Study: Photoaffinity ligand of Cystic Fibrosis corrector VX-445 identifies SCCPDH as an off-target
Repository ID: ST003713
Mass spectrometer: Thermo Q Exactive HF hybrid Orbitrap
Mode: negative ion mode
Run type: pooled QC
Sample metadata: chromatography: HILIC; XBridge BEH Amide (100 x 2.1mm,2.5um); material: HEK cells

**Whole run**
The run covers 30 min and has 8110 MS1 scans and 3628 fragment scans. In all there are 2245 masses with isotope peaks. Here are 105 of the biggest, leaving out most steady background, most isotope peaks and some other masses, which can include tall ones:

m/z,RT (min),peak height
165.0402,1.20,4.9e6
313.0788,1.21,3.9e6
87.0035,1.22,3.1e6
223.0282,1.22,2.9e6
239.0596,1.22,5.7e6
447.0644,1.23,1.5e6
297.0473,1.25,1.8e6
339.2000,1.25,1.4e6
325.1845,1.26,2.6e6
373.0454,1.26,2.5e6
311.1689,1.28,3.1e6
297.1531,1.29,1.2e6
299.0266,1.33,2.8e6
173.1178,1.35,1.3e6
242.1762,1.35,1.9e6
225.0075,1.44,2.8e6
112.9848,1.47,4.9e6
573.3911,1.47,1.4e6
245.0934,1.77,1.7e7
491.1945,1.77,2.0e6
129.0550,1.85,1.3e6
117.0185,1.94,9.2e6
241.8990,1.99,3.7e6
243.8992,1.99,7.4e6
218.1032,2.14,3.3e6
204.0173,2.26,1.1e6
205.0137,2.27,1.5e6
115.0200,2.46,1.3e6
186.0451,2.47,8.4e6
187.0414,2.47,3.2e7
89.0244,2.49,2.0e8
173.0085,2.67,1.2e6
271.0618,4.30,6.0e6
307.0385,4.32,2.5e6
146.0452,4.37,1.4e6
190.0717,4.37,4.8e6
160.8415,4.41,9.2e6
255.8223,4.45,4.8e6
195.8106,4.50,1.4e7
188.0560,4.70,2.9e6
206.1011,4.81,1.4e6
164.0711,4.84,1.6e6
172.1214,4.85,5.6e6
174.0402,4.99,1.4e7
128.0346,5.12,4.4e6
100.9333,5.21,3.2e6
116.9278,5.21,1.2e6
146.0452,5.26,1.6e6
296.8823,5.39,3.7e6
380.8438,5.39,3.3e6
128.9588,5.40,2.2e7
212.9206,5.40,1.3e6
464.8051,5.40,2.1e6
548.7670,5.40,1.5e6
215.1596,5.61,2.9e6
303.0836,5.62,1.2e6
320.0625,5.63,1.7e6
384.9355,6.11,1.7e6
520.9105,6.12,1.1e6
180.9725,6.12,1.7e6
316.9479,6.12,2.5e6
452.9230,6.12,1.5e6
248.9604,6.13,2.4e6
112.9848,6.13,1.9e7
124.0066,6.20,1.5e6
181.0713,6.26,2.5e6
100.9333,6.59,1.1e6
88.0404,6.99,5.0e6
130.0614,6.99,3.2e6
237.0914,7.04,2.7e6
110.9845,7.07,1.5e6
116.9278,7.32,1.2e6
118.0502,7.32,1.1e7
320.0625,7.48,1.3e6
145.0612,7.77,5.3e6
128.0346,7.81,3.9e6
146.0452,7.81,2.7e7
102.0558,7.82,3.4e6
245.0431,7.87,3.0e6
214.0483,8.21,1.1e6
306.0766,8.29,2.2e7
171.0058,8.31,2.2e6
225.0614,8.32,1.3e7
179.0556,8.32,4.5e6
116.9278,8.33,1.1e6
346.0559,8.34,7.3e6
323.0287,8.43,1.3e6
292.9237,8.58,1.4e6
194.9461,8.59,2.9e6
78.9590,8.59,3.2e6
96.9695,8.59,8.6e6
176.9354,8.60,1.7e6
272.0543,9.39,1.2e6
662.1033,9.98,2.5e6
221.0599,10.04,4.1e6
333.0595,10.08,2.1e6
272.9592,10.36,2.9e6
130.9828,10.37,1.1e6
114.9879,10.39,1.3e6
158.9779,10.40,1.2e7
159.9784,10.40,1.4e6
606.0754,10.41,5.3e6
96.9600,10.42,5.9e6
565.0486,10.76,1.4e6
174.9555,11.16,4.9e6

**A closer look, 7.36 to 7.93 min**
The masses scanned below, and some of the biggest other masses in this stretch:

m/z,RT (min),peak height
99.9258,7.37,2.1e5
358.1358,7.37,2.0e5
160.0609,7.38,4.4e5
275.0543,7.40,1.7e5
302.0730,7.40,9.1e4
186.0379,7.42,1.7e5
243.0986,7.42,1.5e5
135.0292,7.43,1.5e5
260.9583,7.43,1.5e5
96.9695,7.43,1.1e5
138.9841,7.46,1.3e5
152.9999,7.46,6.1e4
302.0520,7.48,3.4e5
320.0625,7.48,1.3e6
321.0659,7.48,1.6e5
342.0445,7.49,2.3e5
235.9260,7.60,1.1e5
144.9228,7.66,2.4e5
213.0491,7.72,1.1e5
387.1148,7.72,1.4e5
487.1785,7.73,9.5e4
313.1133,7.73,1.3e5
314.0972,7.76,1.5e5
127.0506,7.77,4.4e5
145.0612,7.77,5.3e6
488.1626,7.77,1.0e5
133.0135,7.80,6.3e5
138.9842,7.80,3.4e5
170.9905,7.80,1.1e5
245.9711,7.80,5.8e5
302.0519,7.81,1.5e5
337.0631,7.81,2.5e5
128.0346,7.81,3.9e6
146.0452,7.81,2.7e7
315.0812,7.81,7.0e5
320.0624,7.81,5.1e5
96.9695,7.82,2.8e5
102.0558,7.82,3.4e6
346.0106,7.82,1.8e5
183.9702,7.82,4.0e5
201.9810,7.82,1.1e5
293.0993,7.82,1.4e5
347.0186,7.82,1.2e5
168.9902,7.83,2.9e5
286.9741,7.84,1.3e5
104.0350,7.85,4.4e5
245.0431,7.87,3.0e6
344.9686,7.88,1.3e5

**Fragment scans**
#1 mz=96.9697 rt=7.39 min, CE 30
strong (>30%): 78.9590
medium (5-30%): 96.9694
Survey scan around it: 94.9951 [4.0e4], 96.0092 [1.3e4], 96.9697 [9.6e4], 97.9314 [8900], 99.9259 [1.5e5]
Losses from the precursor: H2O to 78.9590. The ion is CH2ClO3-. A better scan would help confirm this. (p = 0.91).
Chance of each structure for CH3ClO3 [M-H]-: chloromethanetriol, OC(O)(O)Cl 18% | none of these 82%

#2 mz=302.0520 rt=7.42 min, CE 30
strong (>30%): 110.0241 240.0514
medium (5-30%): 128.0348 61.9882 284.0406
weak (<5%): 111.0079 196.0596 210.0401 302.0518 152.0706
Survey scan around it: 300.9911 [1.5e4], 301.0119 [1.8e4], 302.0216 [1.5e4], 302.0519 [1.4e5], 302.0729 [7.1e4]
The ion is C11H12NO9-. (p = 1.00) Likely class: Carboxylic acids and derivatives.

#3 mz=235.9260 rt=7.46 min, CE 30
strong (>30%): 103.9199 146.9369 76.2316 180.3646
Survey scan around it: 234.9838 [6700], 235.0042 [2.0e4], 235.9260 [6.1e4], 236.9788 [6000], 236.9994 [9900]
Likely inorganic or metal-containing ion. A better scan would help confirm this. (p = 0.78)

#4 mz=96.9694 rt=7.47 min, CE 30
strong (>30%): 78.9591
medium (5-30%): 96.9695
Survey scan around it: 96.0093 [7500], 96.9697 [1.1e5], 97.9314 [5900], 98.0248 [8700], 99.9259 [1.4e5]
Losses from the precursor: H2O to 78.9591. The ion is CH2ClO3-. A better scan would help confirm this. (p = 0.91).
Chance of each structure for CH3ClO3 [M-H]-: chloromethanetriol, OC(O)(O)Cl 18% | none of these 82%

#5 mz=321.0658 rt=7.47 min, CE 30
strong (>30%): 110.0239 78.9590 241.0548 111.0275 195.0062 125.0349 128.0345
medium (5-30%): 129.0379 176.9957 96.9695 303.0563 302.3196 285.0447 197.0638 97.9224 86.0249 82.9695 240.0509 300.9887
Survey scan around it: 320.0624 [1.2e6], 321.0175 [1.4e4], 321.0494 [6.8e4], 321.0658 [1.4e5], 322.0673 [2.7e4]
No confident match or formula.

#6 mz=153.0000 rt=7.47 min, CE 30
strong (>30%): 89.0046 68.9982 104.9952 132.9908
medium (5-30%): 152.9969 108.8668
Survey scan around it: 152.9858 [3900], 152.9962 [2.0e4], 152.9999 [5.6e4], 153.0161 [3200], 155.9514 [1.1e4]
Ion formula probably C4H3F2O4-. (p = 0.51)

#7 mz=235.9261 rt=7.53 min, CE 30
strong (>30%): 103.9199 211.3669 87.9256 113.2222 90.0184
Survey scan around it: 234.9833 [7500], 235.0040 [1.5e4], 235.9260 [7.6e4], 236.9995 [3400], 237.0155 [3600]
Likely inorganic or metal-containing ion. A better scan would help confirm this. (p = 0.78)

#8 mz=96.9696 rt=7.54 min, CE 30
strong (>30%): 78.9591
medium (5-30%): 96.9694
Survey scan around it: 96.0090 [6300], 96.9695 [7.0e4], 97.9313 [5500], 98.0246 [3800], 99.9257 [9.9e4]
The ion is CH2ClO3-. (p = 0.93).
Chance of each structure for CH3ClO3 [M-H]-: chloromethanetriol, OC(O)(O)Cl 22% | none of these 78%

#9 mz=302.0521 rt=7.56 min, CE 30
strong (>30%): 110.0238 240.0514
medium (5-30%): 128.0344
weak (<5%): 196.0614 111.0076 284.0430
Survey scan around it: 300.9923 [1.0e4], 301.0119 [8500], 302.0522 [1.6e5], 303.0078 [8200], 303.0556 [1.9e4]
Ion C11H12NO9-, likely [M-H]- of C11H13NO9; structure open. (p = 0.98). Likely class: Carboxylic acids and derivatives.
Chance of each structure for C11H13NO9 [M-H]-: O=C(O)CCC(C(=O)O)N1C(=O)CC(O)(CC(=O)O)C1=O 12% | O=C(O)C=C(CC(=O)NC(CCC(=O)O)C(=O)O)C(=O)O (in silico) 11% | none of these 77%

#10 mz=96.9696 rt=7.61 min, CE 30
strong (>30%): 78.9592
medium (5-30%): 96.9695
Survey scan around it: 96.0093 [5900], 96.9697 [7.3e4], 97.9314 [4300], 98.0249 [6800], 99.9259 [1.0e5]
Losses from the precursor: H2O to 78.9592. The ion is CH2ClO3-. A better scan would help confirm this. (p = 0.91).
Chance of each structure for CH3ClO3 [M-H]-: chloromethanetriol, OC(O)(O)Cl 18% | none of these 82%

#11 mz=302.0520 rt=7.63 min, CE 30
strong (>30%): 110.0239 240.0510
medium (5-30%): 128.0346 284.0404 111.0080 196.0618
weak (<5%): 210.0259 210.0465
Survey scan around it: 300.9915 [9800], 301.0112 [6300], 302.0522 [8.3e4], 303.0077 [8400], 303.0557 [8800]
Ion C11H12NO9-, likely [M-H]- of C11H13NO9; structure open. (p = 0.98). Likely class: Carboxylic acids and derivatives.
Chance of each structure for C11H13NO9 [M-H]-: O=C(O)CCC(C(=O)O)N1C(=O)CC(O)(CC(=O)O)C1=O 12% | O=C(O)C=C(CC(=O)NC(CCC(=O)O)C(=O)O)C(=O)O (in silico) 11% | none of these 77%

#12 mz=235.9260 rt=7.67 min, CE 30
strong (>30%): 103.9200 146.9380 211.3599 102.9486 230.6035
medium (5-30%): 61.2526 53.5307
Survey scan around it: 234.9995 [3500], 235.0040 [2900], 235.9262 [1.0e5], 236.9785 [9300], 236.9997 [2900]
Likely inorganic or metal-containing ion. A better scan would help confirm this. (p = 0.78)

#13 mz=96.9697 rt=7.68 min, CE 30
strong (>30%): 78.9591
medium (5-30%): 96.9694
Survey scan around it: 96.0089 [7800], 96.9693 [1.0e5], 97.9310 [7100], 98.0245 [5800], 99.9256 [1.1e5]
Losses from the precursor: H2O to 78.9591. The ion is CH2ClO3-. A better scan would help confirm this. (p = 0.91).
Chance of each structure for CH3ClO3 [M-H]-: chloromethanetriol, OC(O)(O)Cl 18% | none of these 82%

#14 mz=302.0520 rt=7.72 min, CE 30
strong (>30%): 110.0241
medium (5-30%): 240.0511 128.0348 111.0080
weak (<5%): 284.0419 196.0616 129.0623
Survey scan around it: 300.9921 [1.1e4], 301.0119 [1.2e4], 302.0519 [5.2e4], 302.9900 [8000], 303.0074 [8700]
Ion C11H12NO9-, likely [M-H]- of C11H13NO9; structure open. (p = 0.98). Likely class: Carboxylic acids and derivatives.
Chance of each structure for C11H13NO9 [M-H]-: O=C(O)CCC(C(=O)O)N1C(=O)CC(O)(CC(=O)O)C1=O 12% | O=C(O)C=C(CC(=O)NC(CCC(=O)O)C(=O)O)C(=O)O (in silico) 11% | none of these 77%

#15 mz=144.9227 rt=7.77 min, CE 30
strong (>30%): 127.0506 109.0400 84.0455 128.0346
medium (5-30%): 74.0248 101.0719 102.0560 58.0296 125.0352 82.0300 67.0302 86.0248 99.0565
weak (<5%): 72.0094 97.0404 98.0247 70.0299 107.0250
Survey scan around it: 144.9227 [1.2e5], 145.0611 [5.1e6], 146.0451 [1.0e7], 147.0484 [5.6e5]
Unknown. The spectrum may be mixed.

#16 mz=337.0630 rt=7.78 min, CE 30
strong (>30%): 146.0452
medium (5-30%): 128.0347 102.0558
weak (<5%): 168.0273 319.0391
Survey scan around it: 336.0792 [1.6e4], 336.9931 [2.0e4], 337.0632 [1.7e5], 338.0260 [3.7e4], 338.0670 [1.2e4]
Ranked ion formulas (unconfirmed): C9H13N4O10-, score 0.60. Top candidate: [M-H]- of C9H14N4O10.

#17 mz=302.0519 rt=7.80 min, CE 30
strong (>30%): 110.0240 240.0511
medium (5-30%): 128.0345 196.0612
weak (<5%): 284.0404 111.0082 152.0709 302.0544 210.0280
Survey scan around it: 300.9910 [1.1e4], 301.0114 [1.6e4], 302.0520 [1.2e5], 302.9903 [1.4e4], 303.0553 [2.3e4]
Ion C11H12NO9-, likely [M-H]- of C11H13NO9; structure open. (p = 0.98). Likely class: Carboxylic acids and derivatives.
Chance of each structure for C11H13NO9 [M-H]-: O=C(O)CCC(C(=O)O)N1C(=O)CC(O)(CC(=O)O)C1=O 12% | O=C(O)C=C(CC(=O)NC(CCC(=O)O)C(=O)O)C(=O)O (in silico) 11% | none of these 77%

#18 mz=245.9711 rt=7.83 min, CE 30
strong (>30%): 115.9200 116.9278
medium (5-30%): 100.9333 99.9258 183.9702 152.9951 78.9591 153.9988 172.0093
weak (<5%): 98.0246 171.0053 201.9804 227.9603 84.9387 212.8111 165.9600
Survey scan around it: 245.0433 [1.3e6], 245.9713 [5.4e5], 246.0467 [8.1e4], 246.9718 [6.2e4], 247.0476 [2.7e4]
Likely inorganic or metal-containing ion. (p = 0.80)

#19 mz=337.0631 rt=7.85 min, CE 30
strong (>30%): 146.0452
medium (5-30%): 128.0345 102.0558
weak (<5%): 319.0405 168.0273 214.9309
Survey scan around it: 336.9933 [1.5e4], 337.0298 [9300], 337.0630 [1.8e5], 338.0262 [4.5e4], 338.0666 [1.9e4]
Ranked ion formulas (unconfirmed): C9H13N4O10-, score 0.68. Top candidate: [M-H]- of C9H14N4O10.

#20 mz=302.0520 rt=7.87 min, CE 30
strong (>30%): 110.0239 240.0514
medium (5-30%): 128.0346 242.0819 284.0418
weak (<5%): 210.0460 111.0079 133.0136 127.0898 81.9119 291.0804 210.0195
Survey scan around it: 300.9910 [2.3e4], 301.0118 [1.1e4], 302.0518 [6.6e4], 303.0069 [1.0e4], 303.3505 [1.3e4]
Ion C11H12NO9-, likely [M-H]- of C11H13NO9; structure open. (p = 0.97).
Chance of each structure for C11H13NO9 [M-H]-: O=C(O)CCC(C(=O)O)N1C(=O)CC(O)(CC(=O)O)C1=O 12% | O=C(O)C=C(CC(=O)NC(CCC(=O)O)C(=O)O)C(=O)O (in silico) 11% | none of these 77%

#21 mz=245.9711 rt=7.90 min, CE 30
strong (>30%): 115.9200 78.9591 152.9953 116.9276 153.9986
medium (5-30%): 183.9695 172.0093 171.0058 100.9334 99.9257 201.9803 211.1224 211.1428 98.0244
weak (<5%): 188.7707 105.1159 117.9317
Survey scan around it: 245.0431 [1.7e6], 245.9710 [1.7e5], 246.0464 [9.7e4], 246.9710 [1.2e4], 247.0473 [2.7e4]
Likely inorganic or metal-containing ion. (p = 0.80)

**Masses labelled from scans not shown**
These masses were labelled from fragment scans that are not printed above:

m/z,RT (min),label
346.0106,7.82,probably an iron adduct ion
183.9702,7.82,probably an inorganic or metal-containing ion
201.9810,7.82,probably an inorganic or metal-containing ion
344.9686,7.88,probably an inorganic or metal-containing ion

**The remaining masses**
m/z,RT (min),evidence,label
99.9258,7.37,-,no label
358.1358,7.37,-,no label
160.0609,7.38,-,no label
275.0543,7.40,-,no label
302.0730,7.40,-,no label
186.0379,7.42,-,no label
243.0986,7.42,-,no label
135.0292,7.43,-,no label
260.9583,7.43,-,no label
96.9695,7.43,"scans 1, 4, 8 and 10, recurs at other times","probably CH2ClO3- (perhaps background, or a peak's tail)"
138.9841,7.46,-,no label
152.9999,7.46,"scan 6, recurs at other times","tentatively C4H3F2O4- (perhaps background, or a peak's tail)"
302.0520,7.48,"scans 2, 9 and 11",probably C11H13NO9 [M-H]-
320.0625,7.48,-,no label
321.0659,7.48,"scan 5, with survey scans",probably an isotope peak of 320.0625
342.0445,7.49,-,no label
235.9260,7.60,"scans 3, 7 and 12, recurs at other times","probably an inorganic or metal-containing ion (perhaps background, or a peak's tail)"
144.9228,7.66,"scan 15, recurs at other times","no label (perhaps background, or a peak's tail)"
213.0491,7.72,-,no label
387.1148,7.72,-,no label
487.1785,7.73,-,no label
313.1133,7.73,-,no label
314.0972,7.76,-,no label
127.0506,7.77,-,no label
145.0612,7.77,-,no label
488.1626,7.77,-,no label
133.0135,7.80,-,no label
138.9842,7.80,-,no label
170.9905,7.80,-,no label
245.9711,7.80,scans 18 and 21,probably an inorganic or metal-containing ion
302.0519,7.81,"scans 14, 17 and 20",probably C11H13NO9 [M-H]-
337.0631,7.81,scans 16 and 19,no label
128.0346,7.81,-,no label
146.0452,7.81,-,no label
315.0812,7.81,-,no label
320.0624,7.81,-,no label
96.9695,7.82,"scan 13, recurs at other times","probably CH2ClO3- (perhaps background, or a peak's tail)"
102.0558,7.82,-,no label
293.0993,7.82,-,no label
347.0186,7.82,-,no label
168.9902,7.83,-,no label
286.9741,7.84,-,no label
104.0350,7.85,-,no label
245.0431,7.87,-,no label